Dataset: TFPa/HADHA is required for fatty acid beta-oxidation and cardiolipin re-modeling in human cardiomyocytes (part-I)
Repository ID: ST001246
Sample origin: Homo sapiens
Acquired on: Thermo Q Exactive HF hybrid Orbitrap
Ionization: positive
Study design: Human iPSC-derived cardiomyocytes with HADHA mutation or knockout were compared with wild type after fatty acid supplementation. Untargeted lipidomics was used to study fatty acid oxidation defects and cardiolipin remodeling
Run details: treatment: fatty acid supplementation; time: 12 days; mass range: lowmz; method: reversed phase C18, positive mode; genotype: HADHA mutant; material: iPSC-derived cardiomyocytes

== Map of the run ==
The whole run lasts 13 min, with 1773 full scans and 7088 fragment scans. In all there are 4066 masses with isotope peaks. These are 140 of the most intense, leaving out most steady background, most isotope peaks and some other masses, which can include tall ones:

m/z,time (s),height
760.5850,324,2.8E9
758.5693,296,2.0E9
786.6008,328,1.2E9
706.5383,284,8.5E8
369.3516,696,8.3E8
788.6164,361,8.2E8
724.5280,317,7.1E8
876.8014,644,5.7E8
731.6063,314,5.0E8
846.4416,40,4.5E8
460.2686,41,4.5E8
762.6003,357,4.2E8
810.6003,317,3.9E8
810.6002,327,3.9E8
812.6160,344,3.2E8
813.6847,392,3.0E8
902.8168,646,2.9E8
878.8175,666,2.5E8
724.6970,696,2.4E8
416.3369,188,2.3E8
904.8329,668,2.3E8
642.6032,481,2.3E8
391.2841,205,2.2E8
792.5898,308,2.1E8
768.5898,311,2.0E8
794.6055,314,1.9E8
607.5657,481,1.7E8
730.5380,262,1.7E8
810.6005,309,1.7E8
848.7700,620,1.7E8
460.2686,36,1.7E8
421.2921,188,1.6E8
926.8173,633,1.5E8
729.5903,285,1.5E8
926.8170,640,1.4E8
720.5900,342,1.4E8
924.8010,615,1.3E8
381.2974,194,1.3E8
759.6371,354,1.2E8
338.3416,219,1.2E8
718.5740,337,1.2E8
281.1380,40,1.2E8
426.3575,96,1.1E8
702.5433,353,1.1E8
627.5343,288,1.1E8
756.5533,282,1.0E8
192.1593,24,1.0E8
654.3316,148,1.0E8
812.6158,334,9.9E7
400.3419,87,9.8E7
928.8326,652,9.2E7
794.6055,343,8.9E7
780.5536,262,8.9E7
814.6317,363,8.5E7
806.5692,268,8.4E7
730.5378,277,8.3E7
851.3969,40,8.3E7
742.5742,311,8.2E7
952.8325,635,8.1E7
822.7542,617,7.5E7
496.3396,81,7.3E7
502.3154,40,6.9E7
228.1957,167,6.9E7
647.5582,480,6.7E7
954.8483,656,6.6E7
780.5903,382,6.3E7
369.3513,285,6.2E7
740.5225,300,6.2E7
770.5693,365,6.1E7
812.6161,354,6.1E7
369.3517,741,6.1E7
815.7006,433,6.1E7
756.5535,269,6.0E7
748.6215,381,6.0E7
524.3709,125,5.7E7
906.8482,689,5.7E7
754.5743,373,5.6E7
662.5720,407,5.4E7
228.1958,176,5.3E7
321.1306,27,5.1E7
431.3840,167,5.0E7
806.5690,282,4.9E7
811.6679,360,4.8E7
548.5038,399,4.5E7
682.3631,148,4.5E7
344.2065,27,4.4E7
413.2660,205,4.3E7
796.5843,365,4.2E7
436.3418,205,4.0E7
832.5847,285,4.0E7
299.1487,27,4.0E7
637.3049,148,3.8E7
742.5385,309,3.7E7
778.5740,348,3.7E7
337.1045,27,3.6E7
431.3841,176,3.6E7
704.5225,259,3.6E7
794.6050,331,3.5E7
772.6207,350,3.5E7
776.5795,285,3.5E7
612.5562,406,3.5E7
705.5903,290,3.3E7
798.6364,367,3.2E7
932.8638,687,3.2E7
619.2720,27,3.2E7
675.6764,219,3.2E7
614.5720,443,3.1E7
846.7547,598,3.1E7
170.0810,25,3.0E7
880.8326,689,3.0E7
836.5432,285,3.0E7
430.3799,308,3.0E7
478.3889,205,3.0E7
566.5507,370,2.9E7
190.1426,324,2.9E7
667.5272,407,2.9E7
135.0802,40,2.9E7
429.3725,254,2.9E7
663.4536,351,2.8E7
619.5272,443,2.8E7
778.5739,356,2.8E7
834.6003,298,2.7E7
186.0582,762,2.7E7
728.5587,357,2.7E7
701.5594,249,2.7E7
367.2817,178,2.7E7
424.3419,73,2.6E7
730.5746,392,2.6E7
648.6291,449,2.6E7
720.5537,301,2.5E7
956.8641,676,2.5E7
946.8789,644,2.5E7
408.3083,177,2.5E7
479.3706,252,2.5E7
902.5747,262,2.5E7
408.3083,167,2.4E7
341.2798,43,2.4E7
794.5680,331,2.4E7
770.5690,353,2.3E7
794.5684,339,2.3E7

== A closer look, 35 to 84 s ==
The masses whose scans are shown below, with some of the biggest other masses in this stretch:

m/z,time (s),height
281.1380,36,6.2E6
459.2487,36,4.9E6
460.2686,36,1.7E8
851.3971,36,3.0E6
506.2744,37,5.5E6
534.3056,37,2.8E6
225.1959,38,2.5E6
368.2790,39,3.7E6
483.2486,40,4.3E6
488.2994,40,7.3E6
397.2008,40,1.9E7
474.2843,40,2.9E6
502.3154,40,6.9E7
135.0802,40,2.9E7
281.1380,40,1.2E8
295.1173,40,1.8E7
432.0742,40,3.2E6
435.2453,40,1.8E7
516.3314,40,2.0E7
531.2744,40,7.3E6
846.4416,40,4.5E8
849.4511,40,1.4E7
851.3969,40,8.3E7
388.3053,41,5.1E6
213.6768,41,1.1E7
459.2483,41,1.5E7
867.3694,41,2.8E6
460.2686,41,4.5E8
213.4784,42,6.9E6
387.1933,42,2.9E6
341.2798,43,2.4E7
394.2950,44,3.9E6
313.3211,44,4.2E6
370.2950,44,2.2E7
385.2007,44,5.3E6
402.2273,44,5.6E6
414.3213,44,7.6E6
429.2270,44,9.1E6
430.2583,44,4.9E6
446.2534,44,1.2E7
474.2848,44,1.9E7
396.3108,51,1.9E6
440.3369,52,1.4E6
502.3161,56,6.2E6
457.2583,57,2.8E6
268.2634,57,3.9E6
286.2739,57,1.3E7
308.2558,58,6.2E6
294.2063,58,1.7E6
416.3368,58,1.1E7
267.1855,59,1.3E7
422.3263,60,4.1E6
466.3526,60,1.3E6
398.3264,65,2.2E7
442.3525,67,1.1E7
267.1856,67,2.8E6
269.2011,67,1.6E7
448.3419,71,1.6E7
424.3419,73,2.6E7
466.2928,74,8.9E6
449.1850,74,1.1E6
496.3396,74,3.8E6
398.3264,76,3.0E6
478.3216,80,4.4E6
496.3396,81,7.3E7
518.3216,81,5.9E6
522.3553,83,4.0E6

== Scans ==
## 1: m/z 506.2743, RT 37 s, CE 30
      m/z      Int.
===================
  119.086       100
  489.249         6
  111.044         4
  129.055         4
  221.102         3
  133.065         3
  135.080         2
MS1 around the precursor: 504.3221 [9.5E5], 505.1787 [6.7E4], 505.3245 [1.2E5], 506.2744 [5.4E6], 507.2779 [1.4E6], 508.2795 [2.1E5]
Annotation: C27H40NO8+; most likely C27H36O8 as [M+NH4]+. No structure assigned.
Fragment ions: 111.044: C6H7O2+ | 119.086: C9H11+ | 129.055: C6H9O3+ | 489.249: C27H37O8+ (NH3 lost)

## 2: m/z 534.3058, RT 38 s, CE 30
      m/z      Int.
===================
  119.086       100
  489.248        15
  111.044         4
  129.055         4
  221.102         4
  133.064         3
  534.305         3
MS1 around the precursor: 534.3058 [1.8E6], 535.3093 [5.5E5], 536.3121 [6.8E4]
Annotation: Tentative composition C29H44NO8+.
Fragment ions: 111.044: C6H7O2+ | 119.086: C9H11+ | 129.055: C6H9O3+ | 489.248: C27H37O8+ (C2H7N lost) | 534.305: C29H44NO8+ precursor

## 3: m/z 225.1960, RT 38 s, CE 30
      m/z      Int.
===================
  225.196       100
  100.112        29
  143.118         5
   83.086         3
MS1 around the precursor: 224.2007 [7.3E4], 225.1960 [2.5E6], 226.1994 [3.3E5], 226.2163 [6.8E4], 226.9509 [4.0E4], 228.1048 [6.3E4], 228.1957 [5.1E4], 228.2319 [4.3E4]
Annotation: Dicyclohexylurea, O=C(NC1CCCCC1)NC1CCCCC1; C13H24N2O, [M+H]+. No standard was run. Class: Organic carbonic acids and derivatives.
Fragment ions: 83.086: C6H11+ from *C1CCCCC1 | 100.112: C6H14N+ from *NC1CCCCC1 | 143.118: C7H15N2O+ from *NC(=O)NC1CCCCC1 | 225.196: C13H25N2O+ precursor
Chance of each structure for C13H24N2O [M+H]+: Dicyclohexylurea, O=C(NC1CCCCC1)NC1CCCCC1: 0.98 | not listed: 0.02

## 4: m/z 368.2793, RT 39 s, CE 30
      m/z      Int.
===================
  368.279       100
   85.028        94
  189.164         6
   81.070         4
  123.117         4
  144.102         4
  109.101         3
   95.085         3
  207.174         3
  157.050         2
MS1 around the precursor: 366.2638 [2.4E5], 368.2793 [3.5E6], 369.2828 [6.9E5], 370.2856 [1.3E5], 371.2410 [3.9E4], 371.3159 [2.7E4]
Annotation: Fragments are those of a acylcarnitine. Mass fits CAR 14:2, C21H37NO4, as [M+H]+. Double-bond position and branching are not determined.
Fragment ions: 81.070: C6H9+ | 85.028: C4H5O2+ | 123.117: C9H15+ | 144.102: C7H14NO2+ | 189.164: C14H21+ | 368.279: C21H38NO4+ precursor

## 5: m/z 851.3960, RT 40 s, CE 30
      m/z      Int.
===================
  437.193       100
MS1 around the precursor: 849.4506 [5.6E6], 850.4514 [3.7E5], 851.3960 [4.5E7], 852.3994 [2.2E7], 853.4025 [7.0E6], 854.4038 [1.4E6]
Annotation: C48H60NaO12+; most likely C24H30O6 as [2M+Na]+. No structure assigned. Another ion of the same compound would help confirm this.
Fragment ions: 437.193: C24H30NaO6+

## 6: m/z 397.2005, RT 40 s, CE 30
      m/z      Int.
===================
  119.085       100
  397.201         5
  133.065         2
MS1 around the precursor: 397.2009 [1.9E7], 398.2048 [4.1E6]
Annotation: Comes out with scan 5, and together they fit one molecule, C24H30O6, as [2M+Na]+ there and [M+H-H2O]+ here. So this ion is probably C24H29O5+.
Fragment ions: 119.085: C9H11+ | 397.201: C24H29O5+ precursor
Chance of each structure for C24H30O6 [M+H-H2O]+: Dimethyldibenzylidene sorbitol, Cc1ccc(C2OC3COC(c4ccc(C)c(C)c4)OC3C(C(O)CO)O2)cc1C: 0.21 | Cc1ccc(C)c(C2OC3COC(c4cc(C)ccc4C)OC3C(C(O)CO)O2)c1: 0.07 | not listed: 0.72

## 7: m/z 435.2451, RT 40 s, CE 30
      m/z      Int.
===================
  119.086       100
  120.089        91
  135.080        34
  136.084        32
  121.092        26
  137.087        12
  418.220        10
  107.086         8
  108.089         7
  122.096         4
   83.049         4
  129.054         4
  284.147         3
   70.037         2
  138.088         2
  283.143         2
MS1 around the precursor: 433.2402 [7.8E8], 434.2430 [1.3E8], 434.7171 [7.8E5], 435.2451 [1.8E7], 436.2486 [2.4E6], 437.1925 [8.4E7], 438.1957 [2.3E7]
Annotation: Low-mass fragments fit 135.080 C9H11O+, 119.086 C9H11+, 107.086 C8H11+. Formula: undetermined. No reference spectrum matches.

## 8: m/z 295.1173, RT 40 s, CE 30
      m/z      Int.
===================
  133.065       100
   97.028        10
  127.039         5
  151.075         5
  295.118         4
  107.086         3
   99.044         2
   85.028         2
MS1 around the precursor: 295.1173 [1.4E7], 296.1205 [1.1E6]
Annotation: Level 3: related to the [M+H-H2O]+ ion of 1-O-trans-cinnamoyl-beta-D-glucopyranose, O=C(C=Cc1ccccc1)OC1OC(CO)C(O)C(O)C1O, with +H2 (+2.0157 Da). That gives C15H19O6+. The formula is firmer than the structure.
Fragment ions: 85.028: C4H5O2+ | 97.028: C5H5O2+ | 99.044: C5H7O2+ | 127.039: C6H7O3+ | 133.065: C9H9O+ | 151.075: C9H11O2+ | 295.118: C15H19O6+ precursor

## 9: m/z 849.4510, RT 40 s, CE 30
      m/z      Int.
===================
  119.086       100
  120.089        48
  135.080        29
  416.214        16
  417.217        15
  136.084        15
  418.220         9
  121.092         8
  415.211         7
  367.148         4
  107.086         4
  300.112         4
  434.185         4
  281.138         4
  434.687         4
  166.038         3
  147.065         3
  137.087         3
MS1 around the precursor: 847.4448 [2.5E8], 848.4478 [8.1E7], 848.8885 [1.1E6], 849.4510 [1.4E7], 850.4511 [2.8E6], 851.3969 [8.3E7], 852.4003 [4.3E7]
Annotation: Low-mass fragments fit 135.080 C9H11O+, 119.086 C9H11+. Formula: undetermined. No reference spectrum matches.

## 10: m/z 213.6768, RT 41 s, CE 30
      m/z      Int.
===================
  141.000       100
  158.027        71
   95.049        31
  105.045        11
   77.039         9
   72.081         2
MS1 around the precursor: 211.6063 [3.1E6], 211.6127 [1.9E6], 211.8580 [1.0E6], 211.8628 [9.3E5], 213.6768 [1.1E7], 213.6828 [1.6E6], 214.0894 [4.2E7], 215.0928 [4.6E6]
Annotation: Formula: undetermined. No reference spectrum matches. The spectrum may be mixed.

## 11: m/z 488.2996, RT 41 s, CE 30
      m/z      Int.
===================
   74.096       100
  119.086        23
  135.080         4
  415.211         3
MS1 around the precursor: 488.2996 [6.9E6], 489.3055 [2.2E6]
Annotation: Low-mass fragments fit 119.086 C9H11+, 74.096 C4H12N+. Formula candidates: C28H42NO6+ 0.24. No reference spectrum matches.

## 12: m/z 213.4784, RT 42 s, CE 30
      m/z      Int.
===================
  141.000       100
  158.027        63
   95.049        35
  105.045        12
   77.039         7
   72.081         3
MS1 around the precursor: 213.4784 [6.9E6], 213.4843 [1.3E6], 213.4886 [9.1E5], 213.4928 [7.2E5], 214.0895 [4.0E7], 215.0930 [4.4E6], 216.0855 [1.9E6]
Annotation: Formula: undetermined. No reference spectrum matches.

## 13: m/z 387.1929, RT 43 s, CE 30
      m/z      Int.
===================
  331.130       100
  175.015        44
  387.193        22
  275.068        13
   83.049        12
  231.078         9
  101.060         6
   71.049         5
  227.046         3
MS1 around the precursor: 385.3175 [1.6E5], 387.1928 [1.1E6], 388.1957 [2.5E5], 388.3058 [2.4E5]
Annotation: Tentative composition C21H27N2O5+.

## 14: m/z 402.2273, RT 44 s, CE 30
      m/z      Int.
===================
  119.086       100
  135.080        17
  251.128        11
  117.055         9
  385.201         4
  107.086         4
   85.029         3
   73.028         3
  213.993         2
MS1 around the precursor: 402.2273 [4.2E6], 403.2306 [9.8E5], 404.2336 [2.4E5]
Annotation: Ion formula C23H32NO5+; adduct and structure open.
Fragment ions: 107.086: C8H11+ | 117.055: C5H9O3+ | 119.086: C9H11+ | 135.080: C9H11O+ | 251.128: C14H19O4+ | 385.201: C23H29O5+ (NH3 lost)

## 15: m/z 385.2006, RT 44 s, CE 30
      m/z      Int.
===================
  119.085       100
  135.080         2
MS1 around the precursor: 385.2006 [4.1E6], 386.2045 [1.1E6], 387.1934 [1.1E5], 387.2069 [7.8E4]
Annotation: Ion formula C23H29O5+; adduct and structure open.
Fragment ions: 119.085: C9H11+

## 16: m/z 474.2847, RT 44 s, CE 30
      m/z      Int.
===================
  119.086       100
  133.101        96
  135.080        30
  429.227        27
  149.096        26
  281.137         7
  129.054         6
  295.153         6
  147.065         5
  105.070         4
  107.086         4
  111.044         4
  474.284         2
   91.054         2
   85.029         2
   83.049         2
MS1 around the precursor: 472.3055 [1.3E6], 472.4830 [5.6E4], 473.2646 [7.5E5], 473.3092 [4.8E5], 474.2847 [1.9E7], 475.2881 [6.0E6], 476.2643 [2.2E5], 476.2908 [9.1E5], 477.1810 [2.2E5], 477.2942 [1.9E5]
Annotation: Tentative composition C27H40NO6+.
Fragment ions: 105.070: C8H9+ | 119.086: C9H11+ | 129.054: C6H9O3+ | 133.101: C10H13+ | 135.080: C9H11O+ | 147.065: C6H11O4+ | 149.096: C10H13O+ | 429.227: C25H33O6+ (C2H7N lost) | 474.284: C27H40NO6+ precursor

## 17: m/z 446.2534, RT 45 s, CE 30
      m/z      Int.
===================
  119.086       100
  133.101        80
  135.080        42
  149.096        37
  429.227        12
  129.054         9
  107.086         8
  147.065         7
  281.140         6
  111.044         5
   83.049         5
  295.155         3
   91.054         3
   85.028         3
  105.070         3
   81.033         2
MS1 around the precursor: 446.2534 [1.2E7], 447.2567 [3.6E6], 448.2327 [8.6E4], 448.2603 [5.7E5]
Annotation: C25H36NO6+; most likely C25H32O6 as [M+NH4]+. No structure assigned.
Fragment ions: 83.049: C5H7O+ | 107.086: C8H11+ | 111.044: C6H7O2+ | 119.086: C9H11+ | 129.054: C6H9O3+ | 133.101: C10H13+ | 135.080: C9H11O+ | 147.065: C6H11O4+ | 149.096: C10H13O+ | 429.227: C25H33O6+ (NH3 lost)
Chance of each structure for C25H32O6 [M+NH4]+: Cc1ccc(C2OC3COC(c4ccc(C(C)C)cc4)OC3C(C(O)CO)O2)cc1C: 0.12 | Cc1ccc(C2OCC3OC(c4ccc(C(C)C)cc4)OC(C(O)CO)C3O2)cc1C: 0.04 | not listed: 0.84

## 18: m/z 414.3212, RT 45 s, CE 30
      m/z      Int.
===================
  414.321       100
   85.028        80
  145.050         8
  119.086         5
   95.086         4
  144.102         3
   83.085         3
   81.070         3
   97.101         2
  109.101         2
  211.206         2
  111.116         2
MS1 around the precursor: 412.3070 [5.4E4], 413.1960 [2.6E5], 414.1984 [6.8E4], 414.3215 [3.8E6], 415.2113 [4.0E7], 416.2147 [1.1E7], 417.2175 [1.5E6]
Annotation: Level 3: CAR 16:1;O | C23H43NO5 | [M+H]+.
Fragment ions: 85.028: C4H5O2+ | 95.086: C7H11+ | 119.086: C9H11+ | 145.050: C6H9O4+ | 414.321: C23H44NO5+ precursor

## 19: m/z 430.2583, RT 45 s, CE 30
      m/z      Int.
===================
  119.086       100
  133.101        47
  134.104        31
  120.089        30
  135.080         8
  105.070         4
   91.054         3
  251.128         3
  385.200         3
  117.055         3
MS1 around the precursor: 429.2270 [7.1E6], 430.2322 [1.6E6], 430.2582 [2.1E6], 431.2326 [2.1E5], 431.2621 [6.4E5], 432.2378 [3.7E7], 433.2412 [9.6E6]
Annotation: Low-mass fragments fit 135.080 C9H11O+, 133.101 C10H13+, 119.086 C9H11+. Formula: undetermined. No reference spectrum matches.

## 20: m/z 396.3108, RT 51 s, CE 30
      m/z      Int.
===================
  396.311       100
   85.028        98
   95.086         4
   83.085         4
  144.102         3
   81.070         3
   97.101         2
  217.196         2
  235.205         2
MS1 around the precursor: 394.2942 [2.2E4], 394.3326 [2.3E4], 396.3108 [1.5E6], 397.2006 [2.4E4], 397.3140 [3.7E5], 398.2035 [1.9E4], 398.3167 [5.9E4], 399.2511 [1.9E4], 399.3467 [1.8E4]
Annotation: Ion formula C23H42NO4+; adduct and structure open. Class: Fatty Acyls.
Fragment ions: 83.085: C6H11+ | 85.028: C4H5O2+ | 95.086: C7H11+ | 396.311: C23H42NO4+ precursor

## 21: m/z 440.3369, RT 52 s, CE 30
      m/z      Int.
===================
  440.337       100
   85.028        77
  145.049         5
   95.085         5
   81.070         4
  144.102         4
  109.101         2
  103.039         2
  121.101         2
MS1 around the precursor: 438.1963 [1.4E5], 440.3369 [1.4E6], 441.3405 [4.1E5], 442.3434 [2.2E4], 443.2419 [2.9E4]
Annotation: Lipid: CAR 18:2;O (C25H45NO5, [M+H]+).
Fragment ions: 81.070: C6H9+ | 85.028: C4H5O2+ | 95.085: C7H11+ | 144.102: C7H14NO2+ | 145.049: C6H9O4+ | 440.337: C25H46NO5+ precursor

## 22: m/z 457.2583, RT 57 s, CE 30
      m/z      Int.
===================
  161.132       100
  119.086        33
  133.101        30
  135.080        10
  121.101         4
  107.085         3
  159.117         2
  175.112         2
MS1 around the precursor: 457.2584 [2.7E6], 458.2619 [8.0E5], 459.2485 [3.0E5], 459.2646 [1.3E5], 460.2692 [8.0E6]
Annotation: Tentative composition C27H37O6+. Another ion of the same compound would help confirm this.
Fragment ions: 119.086: C9H11+ | 133.101: C10H13+ | 135.080: C9H11O+ | 161.132: C12H17+

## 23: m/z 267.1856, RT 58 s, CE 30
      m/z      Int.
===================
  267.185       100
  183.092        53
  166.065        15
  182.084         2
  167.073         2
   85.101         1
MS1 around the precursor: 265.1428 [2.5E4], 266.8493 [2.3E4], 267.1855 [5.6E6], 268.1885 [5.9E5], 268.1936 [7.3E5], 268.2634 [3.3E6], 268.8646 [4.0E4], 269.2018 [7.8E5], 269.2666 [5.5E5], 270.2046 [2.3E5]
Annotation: Ion formula C18H23N2+; adduct and structure open.
Fragment ions: 166.065: C12H8N+ | 183.092: C12H11N2+ (C6H12 lost) | 267.185: C18H23N2+ precursor
Chance of each structure for C18H22N2 [M+H]+: CC(C)CC(C)N=C1C=CC(=Nc2ccccc2)C=C1: 0.30 | CCC(C)C(C)N=C1C=CC(=Nc2ccccc2)C=C1: 0.04 | not listed: 0.66

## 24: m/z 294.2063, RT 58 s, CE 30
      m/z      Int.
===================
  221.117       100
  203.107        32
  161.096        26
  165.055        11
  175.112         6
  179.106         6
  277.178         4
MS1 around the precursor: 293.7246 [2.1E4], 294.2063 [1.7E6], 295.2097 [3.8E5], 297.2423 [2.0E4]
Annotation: Ion formula C17H28NO3+; adduct and structure open. Class: Benzene and substituted derivatives.
Fragment ions: 161.096: C11H13O+ | 165.055: C9H9O3+ | 175.112: C12H15O+ | 179.106: C11H15O2+ | 221.117: C13H17O3+ (C4H11N lost)

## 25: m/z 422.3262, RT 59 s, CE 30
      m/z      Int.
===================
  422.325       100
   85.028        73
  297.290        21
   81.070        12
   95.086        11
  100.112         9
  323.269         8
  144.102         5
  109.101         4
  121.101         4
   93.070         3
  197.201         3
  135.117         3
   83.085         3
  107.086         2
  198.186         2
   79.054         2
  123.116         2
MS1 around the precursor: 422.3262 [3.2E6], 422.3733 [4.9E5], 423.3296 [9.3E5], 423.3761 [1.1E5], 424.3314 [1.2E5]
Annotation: [M+H]+ of CAR 18:3, C25H43NO4 (rule-based lipid annotation).
Fragment ions: 81.070: C6H9+ | 85.028: C4H5O2+ | 93.070: C7H9+ | 95.086: C7H11+ | 100.112: C6H14N+ | 109.101: C8H13+ | 121.101: C9H13+ | 144.102: C7H14NO2+ | 422.325: C25H44NO4+ precursor

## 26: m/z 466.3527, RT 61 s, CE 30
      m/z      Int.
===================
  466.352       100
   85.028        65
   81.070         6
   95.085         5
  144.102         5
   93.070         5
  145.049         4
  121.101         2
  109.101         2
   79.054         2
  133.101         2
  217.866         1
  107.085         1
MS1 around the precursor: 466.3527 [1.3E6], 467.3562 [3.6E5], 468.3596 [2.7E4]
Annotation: Lipid: CAR 20:3;O (C27H47NO5, [M+H]+). The places of the oxygens and of any double bond are not determined.
Fragment ions: 81.070: C6H9+ | 85.028: C4H5O2+ | 93.070: C7H9+ | 95.085: C7H11+ | 144.102: C7H14NO2+ | 145.049: C6H9O4+ | 466.352: C27H48NO5+ precursor

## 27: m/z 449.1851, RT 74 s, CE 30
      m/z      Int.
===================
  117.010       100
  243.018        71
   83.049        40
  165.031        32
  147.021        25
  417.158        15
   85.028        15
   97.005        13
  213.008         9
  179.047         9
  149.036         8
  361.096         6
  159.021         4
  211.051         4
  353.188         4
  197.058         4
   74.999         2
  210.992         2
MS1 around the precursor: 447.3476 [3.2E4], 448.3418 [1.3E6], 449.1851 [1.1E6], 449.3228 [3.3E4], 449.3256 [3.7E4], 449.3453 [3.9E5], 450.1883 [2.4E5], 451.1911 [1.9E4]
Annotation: Tentative composition C20H35O7P2+.
Fragment ions: 83.049: C5H7O+ | 85.028: C4H5O2+ | 97.005: CH6O3P+ | 147.021: C5H8O3P+ | 149.036: C5H10O3P+ | 159.021: C6H8O3P+ | 165.031: C5H10O4P+ | 179.047: C6H12O4P+ | 211.051: C10H12O3P+ | 213.008: C5H11O5P2+ | 243.018: C6H13O6P2+ | 353.188: C19H30O4P+ (CH5O3P lost) | 361.096: C15H23O6P2+ (C5H12O lost) | 417.158: C19H31O6P2+ (CH4O lost)

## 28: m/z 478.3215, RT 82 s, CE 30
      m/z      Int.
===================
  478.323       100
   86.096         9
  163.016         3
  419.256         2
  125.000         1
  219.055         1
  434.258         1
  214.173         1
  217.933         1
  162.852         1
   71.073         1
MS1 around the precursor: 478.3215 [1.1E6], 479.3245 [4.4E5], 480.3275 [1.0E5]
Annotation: Tentatively CCN=C1C=CC(=C(c2ccc(N(CC)CC)cc2)c2ccc(N(CC)CC)cc2)c2ccccc21 (C33H39N3, [M+H]+). This scan alone may not settle the call.
Fragment ions: 86.096: C5H12N+ | 434.258: C30H32N3+ (C3H8 lost) | 478.323: C33H40N3+ precursor
Chance of each structure for C33H39N3 [M+H]+: CCN=C1C=CC(=C(c2ccc(N(CC)CC)cc2)c2ccc(N(CC)CC)cc2)c2ccccc21: 0.60 | not listed: 0.40

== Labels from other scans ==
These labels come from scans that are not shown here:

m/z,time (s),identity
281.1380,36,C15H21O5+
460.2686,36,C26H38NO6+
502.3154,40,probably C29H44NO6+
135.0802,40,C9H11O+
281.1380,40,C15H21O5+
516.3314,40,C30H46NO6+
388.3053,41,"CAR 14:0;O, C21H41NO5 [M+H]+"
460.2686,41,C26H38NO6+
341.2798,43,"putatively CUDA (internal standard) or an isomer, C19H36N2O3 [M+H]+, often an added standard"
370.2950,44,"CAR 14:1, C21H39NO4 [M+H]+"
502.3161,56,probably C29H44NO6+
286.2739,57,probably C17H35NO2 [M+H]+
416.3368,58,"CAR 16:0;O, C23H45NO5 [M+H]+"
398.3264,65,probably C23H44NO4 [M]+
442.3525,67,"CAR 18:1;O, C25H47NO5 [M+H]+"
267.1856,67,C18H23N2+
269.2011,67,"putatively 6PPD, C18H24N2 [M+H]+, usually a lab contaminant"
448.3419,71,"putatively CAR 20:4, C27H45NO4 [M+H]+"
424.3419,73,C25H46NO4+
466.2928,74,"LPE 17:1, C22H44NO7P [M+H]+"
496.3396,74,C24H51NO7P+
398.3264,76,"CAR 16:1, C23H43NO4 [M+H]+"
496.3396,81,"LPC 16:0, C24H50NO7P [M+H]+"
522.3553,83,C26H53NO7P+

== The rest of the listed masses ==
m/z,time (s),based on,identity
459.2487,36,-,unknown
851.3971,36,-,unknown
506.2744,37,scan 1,probably C27H36O8 [M+NH4]+
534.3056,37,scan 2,tentatively C29H44NO8+
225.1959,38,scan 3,"Dicyclohexylurea, C13H24N2O [M+H]+, usually a lab contaminant"
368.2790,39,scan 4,"CAR 14:2, C21H37NO4 [M+H]+"
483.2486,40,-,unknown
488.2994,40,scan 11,unknown
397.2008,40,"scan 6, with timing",probably [M+H-H2O]+ of the molecule that gives 851.3969 (C24H30O6)
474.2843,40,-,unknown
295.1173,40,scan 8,C15H19O6+
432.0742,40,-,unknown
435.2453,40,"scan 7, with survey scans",probably an isotope peak of 432.2376
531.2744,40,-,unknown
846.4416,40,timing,probably [2M+NH4]+ of the molecule that gives 851.3969 (C24H30O6)
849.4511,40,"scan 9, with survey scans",probably an isotope peak of 846.4416
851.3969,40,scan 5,probably C24H30O6 [2M+Na]+
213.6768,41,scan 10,unknown
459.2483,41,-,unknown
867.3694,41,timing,probably [2M+K]+ of the molecule that gives 851.3969 (C24H30O6)
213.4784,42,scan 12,unknown
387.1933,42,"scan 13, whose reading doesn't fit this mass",unknown
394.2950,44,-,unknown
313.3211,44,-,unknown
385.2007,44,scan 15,C23H29O5+
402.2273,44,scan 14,C23H32NO5+
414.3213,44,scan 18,"CAR 16:1;O, C23H43NO5 [M+H]+"
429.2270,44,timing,probably [M+H]+ of the molecule that gives 446.2534 (C25H32O6)
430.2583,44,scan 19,unknown
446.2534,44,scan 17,probably C25H32O6 [M+NH4]+
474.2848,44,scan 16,tentatively C27H40NO6+
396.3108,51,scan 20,C23H42NO4+
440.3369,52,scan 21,"CAR 18:2;O, C25H45NO5 [M+H]+"
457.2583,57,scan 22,tentatively C27H37O6+
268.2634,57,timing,probably [M+H-H2O]+ of the molecule that gives 286.2739 (C17H35NO2)
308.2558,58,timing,probably [M+Na]+ of the molecule that gives 286.2739 (C17H35NO2)
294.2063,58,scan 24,C17H28NO3+
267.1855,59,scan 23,C18H23N2+
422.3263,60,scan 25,"CAR 18:3, C25H43NO4 [M+H]+"
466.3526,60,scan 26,"CAR 20:3;O, C27H47NO5 [M+H]+"
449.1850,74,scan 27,tentatively C20H35O7P2+
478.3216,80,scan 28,"tentatively CCN=C1C=CC(=C(c2ccc(N(CC)CC)cc2)c2ccc(N(CC)CC)cc2)c2ccccc21, C33H39N3 [M+H]+, usually a lab contaminant"
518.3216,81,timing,probably [M+Na]+ of the molecule that gives 496.3396 (LPC 16:0)

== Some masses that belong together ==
- At 40 s, 4 masses probably come from one molecule, C24H30O6: 851.3969 [2M+Na]+, 397.2008 [M+H-H2O]+, 846.4416 [2M+NH4]+ and 867.3694 [2M+K]+.
- At 44 s, 2 masses probably come from one molecule, C25H32O6: 446.2534 [M+NH4]+ and 429.2270 [M+H]+.
- At 57 s, 3 masses probably come from one molecule, C17H35NO2: 286.2739 [M+H]+, 308.2558 [M+Na]+ and 268.2634 [M+H-H2O]+.
- At 81 s, 2 masses probably come from one molecule, LPC 16:0 (C24H50NO7P): 496.3396 [M+H]+ and 518.3216 [M+Na]+.